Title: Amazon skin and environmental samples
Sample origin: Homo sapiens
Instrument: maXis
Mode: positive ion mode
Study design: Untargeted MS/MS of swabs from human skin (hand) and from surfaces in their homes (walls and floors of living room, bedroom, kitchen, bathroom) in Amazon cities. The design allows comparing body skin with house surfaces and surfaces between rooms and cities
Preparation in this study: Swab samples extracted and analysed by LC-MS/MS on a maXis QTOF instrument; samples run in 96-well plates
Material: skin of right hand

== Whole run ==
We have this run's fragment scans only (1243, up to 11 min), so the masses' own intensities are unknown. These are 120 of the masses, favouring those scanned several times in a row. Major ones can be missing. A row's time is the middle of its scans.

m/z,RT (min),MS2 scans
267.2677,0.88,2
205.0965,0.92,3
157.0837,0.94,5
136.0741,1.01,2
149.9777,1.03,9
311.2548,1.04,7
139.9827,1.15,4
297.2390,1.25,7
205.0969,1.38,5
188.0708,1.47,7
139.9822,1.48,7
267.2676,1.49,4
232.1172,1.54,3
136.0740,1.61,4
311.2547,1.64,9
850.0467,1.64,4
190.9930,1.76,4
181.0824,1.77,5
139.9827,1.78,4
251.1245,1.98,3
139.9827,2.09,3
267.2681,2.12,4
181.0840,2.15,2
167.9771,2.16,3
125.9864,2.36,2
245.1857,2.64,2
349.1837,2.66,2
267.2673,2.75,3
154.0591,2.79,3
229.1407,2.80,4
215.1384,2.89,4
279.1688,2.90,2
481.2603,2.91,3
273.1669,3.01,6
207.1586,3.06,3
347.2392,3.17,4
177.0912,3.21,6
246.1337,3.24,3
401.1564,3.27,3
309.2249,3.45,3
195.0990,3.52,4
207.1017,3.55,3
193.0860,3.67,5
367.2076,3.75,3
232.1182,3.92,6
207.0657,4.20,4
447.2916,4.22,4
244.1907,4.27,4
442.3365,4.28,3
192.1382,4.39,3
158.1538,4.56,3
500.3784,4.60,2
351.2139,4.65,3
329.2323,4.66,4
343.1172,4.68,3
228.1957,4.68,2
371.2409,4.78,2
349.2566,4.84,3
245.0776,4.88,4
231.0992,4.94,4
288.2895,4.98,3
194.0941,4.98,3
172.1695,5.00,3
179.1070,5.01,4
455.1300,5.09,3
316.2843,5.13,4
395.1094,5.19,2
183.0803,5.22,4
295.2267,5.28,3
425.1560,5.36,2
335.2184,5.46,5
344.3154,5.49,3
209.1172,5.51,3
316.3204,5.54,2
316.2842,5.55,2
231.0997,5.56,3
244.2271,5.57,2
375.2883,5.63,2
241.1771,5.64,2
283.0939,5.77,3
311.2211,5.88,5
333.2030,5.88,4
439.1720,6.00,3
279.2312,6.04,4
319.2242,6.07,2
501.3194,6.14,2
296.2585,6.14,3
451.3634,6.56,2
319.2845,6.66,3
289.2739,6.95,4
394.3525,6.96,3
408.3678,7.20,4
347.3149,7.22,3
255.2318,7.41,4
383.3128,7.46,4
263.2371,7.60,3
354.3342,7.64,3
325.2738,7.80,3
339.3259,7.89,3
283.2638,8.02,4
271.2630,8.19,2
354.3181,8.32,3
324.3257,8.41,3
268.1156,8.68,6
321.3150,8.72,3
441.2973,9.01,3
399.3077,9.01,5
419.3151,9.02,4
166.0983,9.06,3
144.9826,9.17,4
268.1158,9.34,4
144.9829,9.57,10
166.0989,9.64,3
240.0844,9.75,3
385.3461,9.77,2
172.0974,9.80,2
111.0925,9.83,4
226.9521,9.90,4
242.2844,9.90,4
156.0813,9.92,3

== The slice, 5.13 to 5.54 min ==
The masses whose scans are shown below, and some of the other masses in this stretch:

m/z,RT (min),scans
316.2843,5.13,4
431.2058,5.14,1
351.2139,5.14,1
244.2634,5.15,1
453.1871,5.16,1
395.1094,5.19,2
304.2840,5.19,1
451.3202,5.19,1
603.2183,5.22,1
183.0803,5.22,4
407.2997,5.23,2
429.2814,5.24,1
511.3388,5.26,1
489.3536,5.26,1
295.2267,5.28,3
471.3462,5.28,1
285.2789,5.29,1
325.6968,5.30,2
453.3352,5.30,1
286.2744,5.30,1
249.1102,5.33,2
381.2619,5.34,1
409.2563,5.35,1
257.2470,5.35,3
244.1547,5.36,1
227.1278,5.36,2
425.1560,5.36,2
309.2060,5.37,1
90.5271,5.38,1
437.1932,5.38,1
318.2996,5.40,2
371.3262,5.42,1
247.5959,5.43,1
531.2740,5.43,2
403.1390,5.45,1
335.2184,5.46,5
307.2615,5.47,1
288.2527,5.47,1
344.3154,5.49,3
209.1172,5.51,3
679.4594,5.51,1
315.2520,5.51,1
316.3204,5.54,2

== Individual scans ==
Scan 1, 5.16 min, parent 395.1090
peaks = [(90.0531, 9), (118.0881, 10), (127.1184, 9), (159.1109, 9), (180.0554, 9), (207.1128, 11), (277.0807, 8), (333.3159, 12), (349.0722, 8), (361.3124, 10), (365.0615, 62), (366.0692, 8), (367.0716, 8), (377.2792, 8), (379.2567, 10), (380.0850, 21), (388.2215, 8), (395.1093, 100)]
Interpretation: Ion formula probably C20H20NaO7+. A better scan would help confirm this.

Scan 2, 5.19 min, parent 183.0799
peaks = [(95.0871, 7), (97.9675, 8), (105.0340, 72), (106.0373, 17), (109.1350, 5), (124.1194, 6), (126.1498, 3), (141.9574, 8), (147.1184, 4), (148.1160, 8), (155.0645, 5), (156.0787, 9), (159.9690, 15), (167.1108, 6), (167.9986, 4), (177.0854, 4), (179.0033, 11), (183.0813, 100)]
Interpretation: Ion formula probably C13H11O+. A better scan would help confirm this.

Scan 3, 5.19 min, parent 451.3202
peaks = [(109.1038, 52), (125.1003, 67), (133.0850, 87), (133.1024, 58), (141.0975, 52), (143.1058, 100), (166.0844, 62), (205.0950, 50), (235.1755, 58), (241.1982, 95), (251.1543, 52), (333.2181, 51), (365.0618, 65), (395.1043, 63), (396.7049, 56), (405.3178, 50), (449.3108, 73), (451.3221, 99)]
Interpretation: Ion formula probably C30H43O3+. Some main peaks are unassigned, so the spectrum may be mixed.

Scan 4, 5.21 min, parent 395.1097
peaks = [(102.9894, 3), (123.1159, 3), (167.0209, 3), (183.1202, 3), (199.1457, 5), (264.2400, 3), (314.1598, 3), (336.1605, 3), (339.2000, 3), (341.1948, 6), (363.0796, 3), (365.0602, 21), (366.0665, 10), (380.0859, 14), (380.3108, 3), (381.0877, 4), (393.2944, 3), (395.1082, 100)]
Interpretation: Ion formula probably C20H20NaO7+.

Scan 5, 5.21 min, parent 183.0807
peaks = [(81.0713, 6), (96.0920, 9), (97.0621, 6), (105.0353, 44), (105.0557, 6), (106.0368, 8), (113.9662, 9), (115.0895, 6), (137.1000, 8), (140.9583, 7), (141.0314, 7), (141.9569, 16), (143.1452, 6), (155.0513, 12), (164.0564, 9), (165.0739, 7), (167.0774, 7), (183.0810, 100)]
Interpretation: Composition C13H11O+; not identified further. A better scan would help confirm this.

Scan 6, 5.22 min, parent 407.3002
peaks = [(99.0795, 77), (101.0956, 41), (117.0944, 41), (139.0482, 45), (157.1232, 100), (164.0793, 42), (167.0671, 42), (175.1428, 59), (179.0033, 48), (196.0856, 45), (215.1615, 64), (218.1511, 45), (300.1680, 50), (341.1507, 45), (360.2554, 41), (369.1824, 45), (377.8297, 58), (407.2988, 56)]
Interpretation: Ion formula probably C21H43O7+. A better scan would help confirm this. Some main peaks are unassigned, so the spectrum may be mixed.

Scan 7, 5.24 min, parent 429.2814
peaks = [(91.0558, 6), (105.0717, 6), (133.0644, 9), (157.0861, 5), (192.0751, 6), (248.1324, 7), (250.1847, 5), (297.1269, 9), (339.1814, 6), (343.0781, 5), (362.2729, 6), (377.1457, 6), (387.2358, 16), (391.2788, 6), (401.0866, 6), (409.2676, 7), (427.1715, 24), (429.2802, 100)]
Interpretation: Ion formula probably C21H42NaO7+. Another ion of the same compound would help confirm this.

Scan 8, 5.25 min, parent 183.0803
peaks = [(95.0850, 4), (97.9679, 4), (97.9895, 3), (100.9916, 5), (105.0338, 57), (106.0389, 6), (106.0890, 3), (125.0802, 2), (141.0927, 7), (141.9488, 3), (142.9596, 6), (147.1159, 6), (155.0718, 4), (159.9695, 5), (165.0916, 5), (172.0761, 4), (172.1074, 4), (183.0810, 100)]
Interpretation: [M+H]+ of C13H10O; a weak lead is Benzophenone, O=C(c1ccccc1)c1ccccc1 or something close to it.
Peak assignments: m/z 105.0338 C7H5O+; m/z 183.0810 C13H11O+ (precursor)
Possible structures for C13H10O [M+H]+ (probability): Benzophenone, O=C(c1ccccc1)c1ccccc1: 44%; 2-cyclopenta-2,4-dien-1-ylidene-1-phenylethanone, O=C(C=C1C=CC=C1)c1ccccc1: 3%; something else: 53%

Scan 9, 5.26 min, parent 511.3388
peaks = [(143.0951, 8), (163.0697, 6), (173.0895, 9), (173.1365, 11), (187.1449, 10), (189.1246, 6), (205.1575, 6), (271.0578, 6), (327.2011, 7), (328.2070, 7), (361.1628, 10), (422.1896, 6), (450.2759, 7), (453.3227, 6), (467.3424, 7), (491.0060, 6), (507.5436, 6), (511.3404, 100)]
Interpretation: Ion formula probably C30H48NaO5+. Another ion of the same compound would help confirm this.

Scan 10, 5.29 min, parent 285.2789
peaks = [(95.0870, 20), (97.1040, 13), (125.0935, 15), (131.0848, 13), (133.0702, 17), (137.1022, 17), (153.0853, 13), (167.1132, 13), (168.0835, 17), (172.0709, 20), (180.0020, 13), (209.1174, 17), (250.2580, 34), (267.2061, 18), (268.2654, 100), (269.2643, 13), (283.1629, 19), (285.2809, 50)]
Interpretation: Ion formula probably C18H37O2+. Some main peaks are unassigned, so the spectrum may be mixed.

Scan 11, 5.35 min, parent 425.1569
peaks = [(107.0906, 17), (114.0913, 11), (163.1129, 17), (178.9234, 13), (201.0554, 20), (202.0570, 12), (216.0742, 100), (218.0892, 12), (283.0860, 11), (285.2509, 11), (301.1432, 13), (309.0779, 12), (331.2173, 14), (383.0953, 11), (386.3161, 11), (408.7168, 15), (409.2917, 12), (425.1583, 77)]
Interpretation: Ion formula probably C22H26NaO7+.

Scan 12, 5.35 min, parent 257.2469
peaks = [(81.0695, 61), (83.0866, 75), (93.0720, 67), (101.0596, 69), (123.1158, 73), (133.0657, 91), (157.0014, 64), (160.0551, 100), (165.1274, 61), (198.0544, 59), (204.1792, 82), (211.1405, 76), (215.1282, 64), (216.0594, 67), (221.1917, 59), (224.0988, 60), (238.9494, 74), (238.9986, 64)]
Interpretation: Not annotated.

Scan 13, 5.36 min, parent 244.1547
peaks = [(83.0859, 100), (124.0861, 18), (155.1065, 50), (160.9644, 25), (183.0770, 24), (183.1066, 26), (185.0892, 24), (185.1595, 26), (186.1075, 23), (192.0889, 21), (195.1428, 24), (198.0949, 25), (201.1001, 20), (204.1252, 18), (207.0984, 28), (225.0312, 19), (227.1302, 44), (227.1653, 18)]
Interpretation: Ion formula probably C12H22NO4+. Some main peaks are unassigned, so the spectrum may be mixed.

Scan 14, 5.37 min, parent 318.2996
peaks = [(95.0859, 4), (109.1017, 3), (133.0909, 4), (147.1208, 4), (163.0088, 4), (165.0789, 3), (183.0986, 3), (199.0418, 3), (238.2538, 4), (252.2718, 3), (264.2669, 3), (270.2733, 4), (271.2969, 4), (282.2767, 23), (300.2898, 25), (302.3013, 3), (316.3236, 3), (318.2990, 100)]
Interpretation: Ion formula probably C18H40NO3+.

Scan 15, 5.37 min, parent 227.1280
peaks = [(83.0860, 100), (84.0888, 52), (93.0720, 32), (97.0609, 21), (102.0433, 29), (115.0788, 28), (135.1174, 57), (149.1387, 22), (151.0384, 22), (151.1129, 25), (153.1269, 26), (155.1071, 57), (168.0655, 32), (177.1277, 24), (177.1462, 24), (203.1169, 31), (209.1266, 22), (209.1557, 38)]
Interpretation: Likely formula C12H18O4 ([M+H]+, ion C12H19O4+). Some main peaks are unassigned, so the spectrum may be mixed.

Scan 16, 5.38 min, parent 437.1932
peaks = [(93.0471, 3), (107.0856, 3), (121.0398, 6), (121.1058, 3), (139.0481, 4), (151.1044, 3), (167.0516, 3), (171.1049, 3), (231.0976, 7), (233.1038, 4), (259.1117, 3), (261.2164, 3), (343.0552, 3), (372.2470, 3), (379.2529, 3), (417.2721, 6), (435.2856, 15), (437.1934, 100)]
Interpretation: Ion formula probably C24H30NaO6+. A better scan would help confirm this.

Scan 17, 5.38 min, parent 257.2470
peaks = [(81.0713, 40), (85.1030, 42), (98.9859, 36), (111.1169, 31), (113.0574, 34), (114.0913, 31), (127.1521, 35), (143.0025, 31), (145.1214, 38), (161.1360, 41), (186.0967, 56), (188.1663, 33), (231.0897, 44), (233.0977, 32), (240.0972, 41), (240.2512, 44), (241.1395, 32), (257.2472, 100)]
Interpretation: Ion formula probably C16H33O2+. A better scan would help confirm this. Some main peaks are unassigned, so the spectrum may be mixed.

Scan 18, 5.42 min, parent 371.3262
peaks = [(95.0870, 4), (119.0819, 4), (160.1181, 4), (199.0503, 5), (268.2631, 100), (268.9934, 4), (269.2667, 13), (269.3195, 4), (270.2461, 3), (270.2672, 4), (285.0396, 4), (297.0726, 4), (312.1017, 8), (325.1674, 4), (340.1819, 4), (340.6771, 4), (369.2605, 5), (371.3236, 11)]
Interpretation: Composition C21H43N2O3+; not identified further.
Peak assignments: m/z 268.2631 C17H34NO+; m/z 269.3195 C19H41+; m/z 371.3236 C21H43N2O3+ (precursor)

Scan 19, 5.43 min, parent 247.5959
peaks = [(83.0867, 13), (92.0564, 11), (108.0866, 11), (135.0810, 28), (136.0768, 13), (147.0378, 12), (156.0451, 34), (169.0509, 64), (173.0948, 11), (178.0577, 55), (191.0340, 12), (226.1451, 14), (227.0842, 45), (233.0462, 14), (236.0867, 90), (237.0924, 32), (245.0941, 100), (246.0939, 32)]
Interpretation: No confident match or formula.

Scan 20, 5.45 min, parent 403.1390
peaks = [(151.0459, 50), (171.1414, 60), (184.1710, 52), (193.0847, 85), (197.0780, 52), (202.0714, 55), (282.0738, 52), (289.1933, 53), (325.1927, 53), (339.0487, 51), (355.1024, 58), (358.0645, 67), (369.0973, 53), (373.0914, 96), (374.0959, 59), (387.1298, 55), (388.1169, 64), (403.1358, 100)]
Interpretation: Ion formula probably C21H23O8+. Some main peaks are unassigned, so the spectrum may be mixed.

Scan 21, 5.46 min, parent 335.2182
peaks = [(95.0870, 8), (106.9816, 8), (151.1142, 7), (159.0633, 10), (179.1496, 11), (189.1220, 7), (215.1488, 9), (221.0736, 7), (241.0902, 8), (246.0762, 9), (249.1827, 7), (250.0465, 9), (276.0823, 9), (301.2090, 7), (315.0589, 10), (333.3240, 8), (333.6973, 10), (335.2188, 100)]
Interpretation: Ion formula probably C18H32NaO4+. A better scan would help confirm this.

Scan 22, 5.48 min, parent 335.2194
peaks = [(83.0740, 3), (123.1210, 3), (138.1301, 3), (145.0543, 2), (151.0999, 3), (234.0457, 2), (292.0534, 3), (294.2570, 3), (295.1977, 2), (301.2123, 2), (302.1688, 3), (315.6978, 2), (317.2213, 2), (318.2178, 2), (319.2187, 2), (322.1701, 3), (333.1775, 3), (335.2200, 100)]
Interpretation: Ion formula probably C18H32NaO4+. A better scan would help confirm this.

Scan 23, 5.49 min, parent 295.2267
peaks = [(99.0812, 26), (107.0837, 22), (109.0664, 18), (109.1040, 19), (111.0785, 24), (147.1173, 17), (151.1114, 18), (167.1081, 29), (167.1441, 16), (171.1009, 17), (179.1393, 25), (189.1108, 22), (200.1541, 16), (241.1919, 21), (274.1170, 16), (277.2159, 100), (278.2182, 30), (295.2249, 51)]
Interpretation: Composition C18H31O3+; not identified further. Some main peaks are unassigned, so the spectrum may be mixed.

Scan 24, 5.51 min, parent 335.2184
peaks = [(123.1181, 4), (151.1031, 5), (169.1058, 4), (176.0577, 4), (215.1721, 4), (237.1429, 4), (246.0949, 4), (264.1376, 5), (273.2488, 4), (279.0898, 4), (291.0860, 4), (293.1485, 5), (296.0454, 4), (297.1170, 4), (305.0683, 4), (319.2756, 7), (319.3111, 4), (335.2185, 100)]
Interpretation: Ion formula probably C18H32NaO4+. A better scan would help confirm this.

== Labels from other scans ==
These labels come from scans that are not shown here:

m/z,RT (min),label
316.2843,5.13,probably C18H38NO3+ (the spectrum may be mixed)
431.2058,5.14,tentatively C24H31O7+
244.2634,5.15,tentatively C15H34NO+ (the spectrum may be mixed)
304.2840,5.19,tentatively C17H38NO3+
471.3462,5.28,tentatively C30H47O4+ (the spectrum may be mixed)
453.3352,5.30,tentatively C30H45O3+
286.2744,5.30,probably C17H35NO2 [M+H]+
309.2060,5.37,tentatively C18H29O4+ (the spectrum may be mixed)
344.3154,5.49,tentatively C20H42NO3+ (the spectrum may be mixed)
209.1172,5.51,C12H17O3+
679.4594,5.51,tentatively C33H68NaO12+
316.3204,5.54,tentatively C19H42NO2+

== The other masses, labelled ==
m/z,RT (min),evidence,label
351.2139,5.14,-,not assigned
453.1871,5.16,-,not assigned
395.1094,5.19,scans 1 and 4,tentatively C20H20NaO7+
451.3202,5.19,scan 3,tentatively C30H43O3+ (the spectrum may be mixed)
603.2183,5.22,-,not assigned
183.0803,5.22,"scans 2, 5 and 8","tentatively Benzophenone or an isomer, C13H10O [M+H]+, usually a lab contaminant"
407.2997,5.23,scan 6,tentatively C21H43O7+ (the spectrum may be mixed)
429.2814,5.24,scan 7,tentatively C21H42NaO7+
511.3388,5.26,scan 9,tentatively C30H48NaO5+
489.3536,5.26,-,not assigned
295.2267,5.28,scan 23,probably C18H31O3+ (the spectrum may be mixed)
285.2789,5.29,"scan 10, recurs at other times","tentatively C18H37O2+ (the spectrum may be mixed) (perhaps background, or a peak's tail)"
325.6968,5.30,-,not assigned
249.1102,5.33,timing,probably [M+Na]+ of the molecule that gives 227.1278 (C12H18O4)
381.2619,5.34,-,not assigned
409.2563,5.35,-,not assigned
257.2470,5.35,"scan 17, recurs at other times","tentatively C16H33O2+ (the spectrum may be mixed) (perhaps background, or a peak's tail)"
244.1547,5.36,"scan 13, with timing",probably [M+NH4]+ of the molecule that gives 227.1278 (C12H18O4)
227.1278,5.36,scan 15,probably C12H18O4 [M+H]+ (the spectrum may be mixed)
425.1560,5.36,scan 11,tentatively C22H26NaO7+
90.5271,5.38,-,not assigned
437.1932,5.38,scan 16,tentatively C24H30NaO6+
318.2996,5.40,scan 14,tentatively C18H40NO3+
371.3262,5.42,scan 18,C21H43N2O3+
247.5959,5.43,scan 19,not assigned
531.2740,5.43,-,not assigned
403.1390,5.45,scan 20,tentatively C21H23O8+ (the spectrum may be mixed)
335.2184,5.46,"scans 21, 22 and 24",tentatively C18H32NaO4+
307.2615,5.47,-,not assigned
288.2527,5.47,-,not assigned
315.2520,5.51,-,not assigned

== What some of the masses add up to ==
- At 5.36 min, 3 masses probably come from one molecule, C12H18O4: 227.1278 [M+H]+, 249.1102 [M+Na]+ and 244.1547 [M+NH4]+.